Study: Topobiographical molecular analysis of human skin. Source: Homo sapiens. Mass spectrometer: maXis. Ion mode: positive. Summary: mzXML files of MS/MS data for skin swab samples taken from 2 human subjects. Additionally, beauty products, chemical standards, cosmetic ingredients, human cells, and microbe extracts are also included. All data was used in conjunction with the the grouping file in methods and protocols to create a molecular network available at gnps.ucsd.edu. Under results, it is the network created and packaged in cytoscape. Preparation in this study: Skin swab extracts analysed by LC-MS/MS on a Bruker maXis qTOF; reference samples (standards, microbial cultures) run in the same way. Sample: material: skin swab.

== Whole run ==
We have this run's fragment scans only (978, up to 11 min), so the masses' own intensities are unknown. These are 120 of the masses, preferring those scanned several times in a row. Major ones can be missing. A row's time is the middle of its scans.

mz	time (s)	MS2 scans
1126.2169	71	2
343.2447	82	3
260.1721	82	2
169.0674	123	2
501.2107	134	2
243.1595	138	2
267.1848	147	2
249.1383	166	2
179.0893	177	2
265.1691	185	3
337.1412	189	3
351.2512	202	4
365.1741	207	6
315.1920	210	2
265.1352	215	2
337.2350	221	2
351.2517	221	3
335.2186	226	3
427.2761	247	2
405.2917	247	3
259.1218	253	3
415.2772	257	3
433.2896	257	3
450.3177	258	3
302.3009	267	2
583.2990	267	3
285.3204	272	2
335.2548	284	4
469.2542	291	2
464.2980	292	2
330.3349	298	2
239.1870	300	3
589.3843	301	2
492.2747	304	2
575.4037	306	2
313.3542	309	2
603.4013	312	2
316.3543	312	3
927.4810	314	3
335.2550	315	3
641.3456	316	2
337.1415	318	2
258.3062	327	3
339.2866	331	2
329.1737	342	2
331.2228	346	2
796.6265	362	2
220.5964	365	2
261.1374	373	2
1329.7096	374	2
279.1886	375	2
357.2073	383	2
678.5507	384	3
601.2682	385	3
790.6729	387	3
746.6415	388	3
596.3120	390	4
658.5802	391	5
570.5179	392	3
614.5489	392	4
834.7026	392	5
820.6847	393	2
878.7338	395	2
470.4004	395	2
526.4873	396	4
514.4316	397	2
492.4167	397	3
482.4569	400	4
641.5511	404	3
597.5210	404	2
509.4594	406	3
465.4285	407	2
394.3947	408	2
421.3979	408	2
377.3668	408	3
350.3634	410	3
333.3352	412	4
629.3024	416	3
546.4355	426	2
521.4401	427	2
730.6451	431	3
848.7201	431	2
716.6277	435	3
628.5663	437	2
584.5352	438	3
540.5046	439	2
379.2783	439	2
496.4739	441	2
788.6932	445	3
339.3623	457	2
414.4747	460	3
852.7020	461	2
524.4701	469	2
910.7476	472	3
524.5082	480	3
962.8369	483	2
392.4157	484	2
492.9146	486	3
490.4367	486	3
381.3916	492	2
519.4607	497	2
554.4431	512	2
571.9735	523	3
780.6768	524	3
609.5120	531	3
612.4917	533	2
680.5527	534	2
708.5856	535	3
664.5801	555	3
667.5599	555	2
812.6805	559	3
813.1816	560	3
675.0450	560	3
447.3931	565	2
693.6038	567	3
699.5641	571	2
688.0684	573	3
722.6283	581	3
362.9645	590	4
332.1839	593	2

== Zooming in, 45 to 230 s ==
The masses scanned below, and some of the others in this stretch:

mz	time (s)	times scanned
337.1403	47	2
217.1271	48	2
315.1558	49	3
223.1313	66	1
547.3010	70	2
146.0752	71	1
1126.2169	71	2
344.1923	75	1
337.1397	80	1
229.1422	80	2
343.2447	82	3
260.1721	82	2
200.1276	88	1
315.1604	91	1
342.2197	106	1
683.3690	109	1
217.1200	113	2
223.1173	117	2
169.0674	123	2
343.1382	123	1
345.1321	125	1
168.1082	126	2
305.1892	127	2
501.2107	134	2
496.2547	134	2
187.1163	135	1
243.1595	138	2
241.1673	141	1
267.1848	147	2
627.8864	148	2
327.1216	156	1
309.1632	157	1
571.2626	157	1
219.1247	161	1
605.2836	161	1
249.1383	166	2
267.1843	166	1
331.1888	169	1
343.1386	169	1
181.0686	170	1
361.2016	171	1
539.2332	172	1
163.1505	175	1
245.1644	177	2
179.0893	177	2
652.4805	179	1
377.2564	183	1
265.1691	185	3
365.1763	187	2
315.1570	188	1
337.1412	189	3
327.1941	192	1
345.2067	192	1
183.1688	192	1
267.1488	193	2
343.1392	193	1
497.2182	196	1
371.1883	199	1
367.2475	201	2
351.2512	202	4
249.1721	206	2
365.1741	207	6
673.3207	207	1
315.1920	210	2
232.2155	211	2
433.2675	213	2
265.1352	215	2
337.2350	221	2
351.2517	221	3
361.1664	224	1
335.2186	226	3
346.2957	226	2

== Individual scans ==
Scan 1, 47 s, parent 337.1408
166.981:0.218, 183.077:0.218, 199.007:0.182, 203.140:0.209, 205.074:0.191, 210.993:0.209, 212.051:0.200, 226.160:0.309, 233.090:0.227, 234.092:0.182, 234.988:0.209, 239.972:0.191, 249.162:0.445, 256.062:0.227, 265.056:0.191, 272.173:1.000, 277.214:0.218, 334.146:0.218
Ion formula probably C19H22NaO4+. Another ion of the same compound would help confirm this.

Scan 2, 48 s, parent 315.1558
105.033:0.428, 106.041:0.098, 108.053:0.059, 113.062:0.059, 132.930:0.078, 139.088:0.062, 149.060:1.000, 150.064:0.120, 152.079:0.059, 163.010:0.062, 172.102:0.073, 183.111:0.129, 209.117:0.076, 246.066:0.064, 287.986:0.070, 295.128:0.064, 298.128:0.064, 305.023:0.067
Ion formula probably C17H24NaO4+.
Fragment ions: 105.033: C7H5O+ | 149.060: C9H9O2+ | 209.117: C12H17O3+
Structure candidates for C17H24O4 [M+Na]+, most likely first: 2-octanoyloxyethyl benzoate, CCCCCCCC(=O)OCCOC(=O)c1ccccc1 0.19 | 2-(2-ethylhexanoyloxy)ethyl benzoate, CCCCC(CC)C(=O)OCCOC(=O)c1ccccc1 0.05 | none of these 0.76

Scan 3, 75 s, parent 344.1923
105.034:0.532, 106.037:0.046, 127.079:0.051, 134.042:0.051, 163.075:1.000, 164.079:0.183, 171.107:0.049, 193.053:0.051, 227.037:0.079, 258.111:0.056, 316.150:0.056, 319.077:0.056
Ion formula probably C21H27O4+. What was isolated is the M+1 isotope of that ion.

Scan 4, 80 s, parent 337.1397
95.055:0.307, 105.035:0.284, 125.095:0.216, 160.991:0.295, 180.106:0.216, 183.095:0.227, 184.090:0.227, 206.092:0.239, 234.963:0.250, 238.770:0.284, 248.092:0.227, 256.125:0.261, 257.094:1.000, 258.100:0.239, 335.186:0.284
Ion formula probably C19H22NaO4+. Another ion of the same compound would help confirm this.

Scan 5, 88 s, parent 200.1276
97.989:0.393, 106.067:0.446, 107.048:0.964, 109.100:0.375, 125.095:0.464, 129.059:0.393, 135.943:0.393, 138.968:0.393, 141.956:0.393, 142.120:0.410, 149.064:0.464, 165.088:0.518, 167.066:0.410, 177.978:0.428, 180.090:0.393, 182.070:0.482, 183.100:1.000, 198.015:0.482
Ion formula probably C10H18NO3+.

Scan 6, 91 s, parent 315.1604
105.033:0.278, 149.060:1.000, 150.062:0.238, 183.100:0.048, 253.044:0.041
Ion formula probably C19H23O4+. A better scan would help confirm this.
Fragment ions: 105.033: C7H5O+ | 149.060: C9H9O2+ | 183.100: C10H15O3+
Structure candidates for C19H22O4 [M+H]+, most likely first: 2-(4-butoxyphenoxy)ethyl benzoate, CCCCOc1ccc(OCCOC(=O)c2ccccc2)cc1 0.09 | 2-[1-(4-ethylphenoxy)ethoxy]ethyl benzoate, CCc1ccc(OC(C)OCCOC(=O)c2ccccc2)cc1 0.03 | 2-[2-(1-phenylethoxy)ethoxy]ethyl benzoate, CC(OCCOCCOC(=O)c1ccccc1)c1ccccc1 0.03 | none of these 0.85

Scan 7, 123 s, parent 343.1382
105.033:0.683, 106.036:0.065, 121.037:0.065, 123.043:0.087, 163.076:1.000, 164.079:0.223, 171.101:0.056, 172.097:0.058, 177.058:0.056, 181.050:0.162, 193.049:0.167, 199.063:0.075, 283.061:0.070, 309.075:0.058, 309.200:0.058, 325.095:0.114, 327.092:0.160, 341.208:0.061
Ion formula probably C16H23O8+.
Fragment ions: 105.033: C7H5O+ | 123.043: C7H7O2+ | 163.076: C10H11O2+ | 171.101: C9H15O3+ | 181.050: C9H9O4+ | 193.049: C10H9O4+

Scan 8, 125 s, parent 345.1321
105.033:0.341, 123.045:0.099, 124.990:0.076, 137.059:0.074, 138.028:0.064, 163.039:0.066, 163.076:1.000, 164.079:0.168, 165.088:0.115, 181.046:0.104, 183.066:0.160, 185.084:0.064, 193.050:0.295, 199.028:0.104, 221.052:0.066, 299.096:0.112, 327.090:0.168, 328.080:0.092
Ion formula probably C19H21O6+.
Fragment ions: 105.033: C7H5O+ | 123.045: C7H7O2+ | 137.059: C8H9O2+ | 163.039: C9H7O3+ | 163.076: C10H11O2+ | 165.088: C10H13O2+ | 183.066: C9H11O4+ | 193.050: C10H9O4+

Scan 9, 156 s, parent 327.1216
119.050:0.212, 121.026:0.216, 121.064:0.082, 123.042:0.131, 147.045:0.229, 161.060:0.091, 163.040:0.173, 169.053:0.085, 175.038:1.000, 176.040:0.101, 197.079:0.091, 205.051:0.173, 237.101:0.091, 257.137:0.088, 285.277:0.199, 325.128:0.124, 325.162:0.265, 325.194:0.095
Ion formula probably C19H19O5+.
Fragment ions: 119.050: C8H7O+ | 121.026: C7H5O2+ | 121.064: C8H9O+ | 123.042: C7H7O2+ | 161.060: C10H9O2+ | 163.040: C9H7O3+ | 175.038: C10H7O3+ | 197.079: C10H13O4+

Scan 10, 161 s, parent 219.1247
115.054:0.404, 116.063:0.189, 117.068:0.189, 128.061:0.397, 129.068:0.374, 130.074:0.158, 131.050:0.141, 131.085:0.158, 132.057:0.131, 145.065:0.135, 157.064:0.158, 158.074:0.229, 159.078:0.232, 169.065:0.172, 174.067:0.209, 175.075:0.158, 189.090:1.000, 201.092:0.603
Ion formula probably C10H19O5+. A better scan would help confirm this.

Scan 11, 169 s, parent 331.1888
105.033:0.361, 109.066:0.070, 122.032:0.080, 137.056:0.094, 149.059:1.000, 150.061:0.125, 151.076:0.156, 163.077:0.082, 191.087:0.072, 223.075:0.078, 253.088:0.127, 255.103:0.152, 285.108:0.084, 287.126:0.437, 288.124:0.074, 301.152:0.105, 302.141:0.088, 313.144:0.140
Ion formula probably C20H27O4+. A better scan would help confirm this.
Fragment ions: 105.033: C7H5O+ | 149.059: C9H9O2+ | 151.076: C9H11O2+ | 287.126: C17H19O4+

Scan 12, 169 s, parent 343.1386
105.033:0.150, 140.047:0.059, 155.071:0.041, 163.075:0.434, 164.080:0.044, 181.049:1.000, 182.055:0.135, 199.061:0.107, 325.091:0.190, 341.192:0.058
Ion formula probably C17H19N4O4+. A better scan would help confirm this.
Fragment ions: 105.033: C7H5O+ | 155.071: C8H11O3+ | 163.075: C10H11O2+ | 199.061: C10H7N4O+

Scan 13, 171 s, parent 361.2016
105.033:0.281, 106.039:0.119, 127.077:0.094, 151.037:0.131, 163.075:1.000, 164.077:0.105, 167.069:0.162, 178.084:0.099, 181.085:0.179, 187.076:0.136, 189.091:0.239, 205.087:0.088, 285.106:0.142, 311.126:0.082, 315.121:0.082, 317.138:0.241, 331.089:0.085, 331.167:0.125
Ion formula probably C21H29O5+.
Fragment ions: 105.033: C7H5O+ | 151.037: C8H7O3+ | 163.075: C10H11O2+ | 167.069: C9H11O3+ | 181.085: C10H13O3+ | 187.076: C12H11O2+ | 189.091: C12H13O2+ | 205.087: C12H13O3+ | 317.138: C18H21O5+

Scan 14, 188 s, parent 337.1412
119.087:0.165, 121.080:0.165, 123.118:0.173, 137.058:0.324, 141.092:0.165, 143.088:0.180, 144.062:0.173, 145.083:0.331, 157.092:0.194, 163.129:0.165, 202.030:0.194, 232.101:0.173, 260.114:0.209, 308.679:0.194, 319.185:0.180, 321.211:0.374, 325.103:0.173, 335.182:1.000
Ion formula probably C19H22NaO4+. Another ion of the same compound would help confirm this.

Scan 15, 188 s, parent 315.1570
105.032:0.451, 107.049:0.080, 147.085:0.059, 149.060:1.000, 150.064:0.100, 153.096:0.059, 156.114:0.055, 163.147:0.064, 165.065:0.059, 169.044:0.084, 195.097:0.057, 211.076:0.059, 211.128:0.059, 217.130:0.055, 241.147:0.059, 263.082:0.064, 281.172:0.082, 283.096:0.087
[M+H]+ of C19H22O4; probably Platyphyllonol, O=C(CCc1ccc(O)cc1)CC(O)CCc1ccc(O)cc1 or a near isomer. A better scan would help confirm this.
Fragment ions: 105.032: C7H5O+ | 107.049: C7H7O+ | 149.060: C9H9O2+ | 163.147: C12H19+ | 211.076: C14H11O2+
Structure candidates for C19H22O4 [M+H]+, most likely first: Platyphyllonol, O=C(CCc1ccc(O)cc1)CC(O)CCc1ccc(O)cc1 0.30 | none of these 0.70

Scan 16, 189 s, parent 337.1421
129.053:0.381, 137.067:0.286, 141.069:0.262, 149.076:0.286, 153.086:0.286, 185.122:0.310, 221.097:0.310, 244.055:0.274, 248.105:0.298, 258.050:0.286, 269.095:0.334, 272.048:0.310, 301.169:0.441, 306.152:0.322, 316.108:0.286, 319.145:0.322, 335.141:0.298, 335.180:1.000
Ion formula probably C19H22NaO4+. Another ion of the same compound would help confirm this.

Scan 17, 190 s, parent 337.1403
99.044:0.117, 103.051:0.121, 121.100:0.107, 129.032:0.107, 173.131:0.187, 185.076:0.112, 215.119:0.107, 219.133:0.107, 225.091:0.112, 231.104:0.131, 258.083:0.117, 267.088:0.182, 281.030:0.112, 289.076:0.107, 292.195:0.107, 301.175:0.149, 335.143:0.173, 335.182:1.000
Ion formula probably C19H22NaO4+. Another ion of the same compound would help confirm this.

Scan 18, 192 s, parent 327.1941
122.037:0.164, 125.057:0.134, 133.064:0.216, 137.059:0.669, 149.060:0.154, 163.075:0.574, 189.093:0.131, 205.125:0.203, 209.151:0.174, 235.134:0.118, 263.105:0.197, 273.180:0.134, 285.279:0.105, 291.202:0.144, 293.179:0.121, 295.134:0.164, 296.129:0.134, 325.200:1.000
Ion formula probably C21H27O3+. Another ion of the same compound would help confirm this.

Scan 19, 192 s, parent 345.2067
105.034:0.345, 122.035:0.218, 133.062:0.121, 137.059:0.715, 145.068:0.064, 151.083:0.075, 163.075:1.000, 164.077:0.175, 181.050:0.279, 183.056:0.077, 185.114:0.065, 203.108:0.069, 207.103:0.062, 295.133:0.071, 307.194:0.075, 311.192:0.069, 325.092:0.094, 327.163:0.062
Ion C21H29O4+, likely [M+H]+ of C21H28O4; structure open.
Fragment ions: 105.034: C7H5O+ | 133.062: C9H9O+ | 137.059: C8H9O2+ | 163.075: C10H11O2+ | 181.050: C9H9O4+ | 203.108: C13H15O2+

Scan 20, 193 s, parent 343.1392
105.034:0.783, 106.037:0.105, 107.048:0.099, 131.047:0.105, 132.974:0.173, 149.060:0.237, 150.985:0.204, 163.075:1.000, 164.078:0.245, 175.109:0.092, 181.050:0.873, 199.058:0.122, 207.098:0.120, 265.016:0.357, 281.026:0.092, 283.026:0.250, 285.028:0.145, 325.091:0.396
Ion formula probably C16H23O8+.
Fragment ions: 105.034: C7H5O+ | 107.048: C7H7O+ | 131.047: C9H7O+ | 132.974: C3HO6+ | 149.060: C9H9O2+ | 163.075: C10H11O2+ | 175.109: C12H15O+ | 181.050: C9H9O4+ | 199.058: C9H11O5+

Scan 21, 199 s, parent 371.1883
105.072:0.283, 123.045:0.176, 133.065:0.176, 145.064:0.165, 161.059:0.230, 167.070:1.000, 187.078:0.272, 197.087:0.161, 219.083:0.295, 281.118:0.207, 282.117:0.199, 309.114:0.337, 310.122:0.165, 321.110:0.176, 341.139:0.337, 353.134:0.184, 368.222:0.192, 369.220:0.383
Ion formula probably C22H27O5+. Much of the strong signal is not assigned to this ion.

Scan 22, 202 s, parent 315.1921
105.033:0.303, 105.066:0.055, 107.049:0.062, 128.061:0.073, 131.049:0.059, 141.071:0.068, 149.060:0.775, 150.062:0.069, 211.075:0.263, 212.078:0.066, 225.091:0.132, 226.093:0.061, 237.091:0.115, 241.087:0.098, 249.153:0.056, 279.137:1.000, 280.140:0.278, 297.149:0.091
Reads as calcium adduct ion (CaC12H32N2O3Na+).

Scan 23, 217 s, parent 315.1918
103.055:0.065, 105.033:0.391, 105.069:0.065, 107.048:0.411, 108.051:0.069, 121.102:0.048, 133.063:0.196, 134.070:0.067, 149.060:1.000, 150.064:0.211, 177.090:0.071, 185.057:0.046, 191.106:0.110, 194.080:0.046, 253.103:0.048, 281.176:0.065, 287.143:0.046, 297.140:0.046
Ion formula probably C20H27O3+. A better scan would help confirm this.
Fragment ions: 103.055: C8H7+ | 105.033: C7H5O+ | 105.069: C8H9+ | 107.048: C7H7O+ | 121.102: C9H13+ | 133.063: C9H9O+ | 149.060: C9H9O2+ | 177.090: C11H13O2+ | 185.057: C12H9O2+ | 191.106: C12H15O2+
Structure candidates for C20H26O3 [M+H]+, most likely first: Estradiol acetate, CC(=O)Oc1ccc2c(c1)CCC1C2CCC2(C)C(O)CCC12 0.15 | none of these 0.85

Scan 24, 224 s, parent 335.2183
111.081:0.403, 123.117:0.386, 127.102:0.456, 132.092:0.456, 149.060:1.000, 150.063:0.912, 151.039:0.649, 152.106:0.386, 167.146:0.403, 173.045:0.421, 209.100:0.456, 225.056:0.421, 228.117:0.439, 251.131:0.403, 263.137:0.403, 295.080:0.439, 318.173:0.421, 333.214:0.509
Ion formula probably C20H31O4+. A better scan would help confirm this.

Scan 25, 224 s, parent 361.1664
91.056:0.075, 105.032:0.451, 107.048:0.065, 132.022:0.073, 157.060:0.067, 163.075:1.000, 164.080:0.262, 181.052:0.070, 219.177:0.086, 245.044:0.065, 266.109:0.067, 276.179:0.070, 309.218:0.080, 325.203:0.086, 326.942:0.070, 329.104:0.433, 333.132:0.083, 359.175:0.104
Ion formula probably C20H25O6+.
Fragment ions: 105.032: C7H5O+ | 107.048: C7H7O+ | 163.075: C10H11O2+ | 245.044: C13H9O5+ | 333.132: C18H21O6+

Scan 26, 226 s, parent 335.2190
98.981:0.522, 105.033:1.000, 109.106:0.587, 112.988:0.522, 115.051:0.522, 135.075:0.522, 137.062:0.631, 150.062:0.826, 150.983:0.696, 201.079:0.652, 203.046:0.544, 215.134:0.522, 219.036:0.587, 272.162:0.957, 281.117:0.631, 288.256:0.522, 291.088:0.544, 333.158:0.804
Ion formula probably C20H31O4+. A better scan would help confirm this.

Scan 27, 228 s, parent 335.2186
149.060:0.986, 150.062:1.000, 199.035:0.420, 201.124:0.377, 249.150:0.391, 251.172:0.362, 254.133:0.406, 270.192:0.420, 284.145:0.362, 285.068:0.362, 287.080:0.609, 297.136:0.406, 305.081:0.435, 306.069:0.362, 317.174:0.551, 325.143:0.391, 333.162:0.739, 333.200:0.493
Ion formula probably C20H31O4+. A better scan would help confirm this.

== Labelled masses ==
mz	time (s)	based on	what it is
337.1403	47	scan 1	tentatively C19H22NaO4+
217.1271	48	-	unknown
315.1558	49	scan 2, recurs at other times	tentatively C17H24NaO4+ (perhaps background, or a peak's tail)
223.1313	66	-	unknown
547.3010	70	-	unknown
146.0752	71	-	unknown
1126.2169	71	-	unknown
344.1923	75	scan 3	perhaps an isotope peak of C21H27O4+
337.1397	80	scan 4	tentatively C19H22NaO4+
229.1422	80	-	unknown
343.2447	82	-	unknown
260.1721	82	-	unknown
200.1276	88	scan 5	tentatively C10H18NO3+
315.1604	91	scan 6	tentatively C19H23O4+
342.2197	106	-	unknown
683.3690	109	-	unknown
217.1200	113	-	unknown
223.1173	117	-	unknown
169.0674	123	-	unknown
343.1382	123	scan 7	tentatively C16H23O8+
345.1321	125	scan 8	tentatively C19H21O6+
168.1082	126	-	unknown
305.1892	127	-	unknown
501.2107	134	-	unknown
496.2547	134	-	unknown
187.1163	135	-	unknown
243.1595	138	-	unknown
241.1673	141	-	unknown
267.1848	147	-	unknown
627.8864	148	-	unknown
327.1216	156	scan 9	tentatively C19H19O5+
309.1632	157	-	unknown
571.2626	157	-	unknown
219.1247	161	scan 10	tentatively C10H19O5+
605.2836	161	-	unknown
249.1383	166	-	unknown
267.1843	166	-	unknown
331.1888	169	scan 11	tentatively C20H27O4+
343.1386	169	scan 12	tentatively C17H19N4O4+
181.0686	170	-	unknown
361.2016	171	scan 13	tentatively C21H29O5+
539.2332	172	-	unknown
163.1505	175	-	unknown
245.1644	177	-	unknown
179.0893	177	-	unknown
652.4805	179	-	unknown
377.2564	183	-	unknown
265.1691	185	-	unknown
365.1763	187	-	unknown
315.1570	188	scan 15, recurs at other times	likely Platyphyllonol or an isomer, C19H22O4 [M+H]+ (perhaps background, or a peak's tail)
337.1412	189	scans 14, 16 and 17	tentatively C19H22NaO4+
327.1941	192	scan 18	tentatively C21H27O3+
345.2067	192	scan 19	probably C21H28O4 [M+H]+
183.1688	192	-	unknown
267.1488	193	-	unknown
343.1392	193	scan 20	tentatively C16H23O8+
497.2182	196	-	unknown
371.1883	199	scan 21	tentatively C22H27O5+ (the spectrum may be mixed)
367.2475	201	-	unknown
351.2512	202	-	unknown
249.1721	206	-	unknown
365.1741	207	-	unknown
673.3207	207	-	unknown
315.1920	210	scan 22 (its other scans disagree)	probably a calcium adduct ion
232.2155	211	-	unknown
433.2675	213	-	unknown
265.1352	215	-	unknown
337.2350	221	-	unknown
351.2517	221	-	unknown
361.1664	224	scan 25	tentatively C20H25O6+
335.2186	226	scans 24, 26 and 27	tentatively C20H31O4+
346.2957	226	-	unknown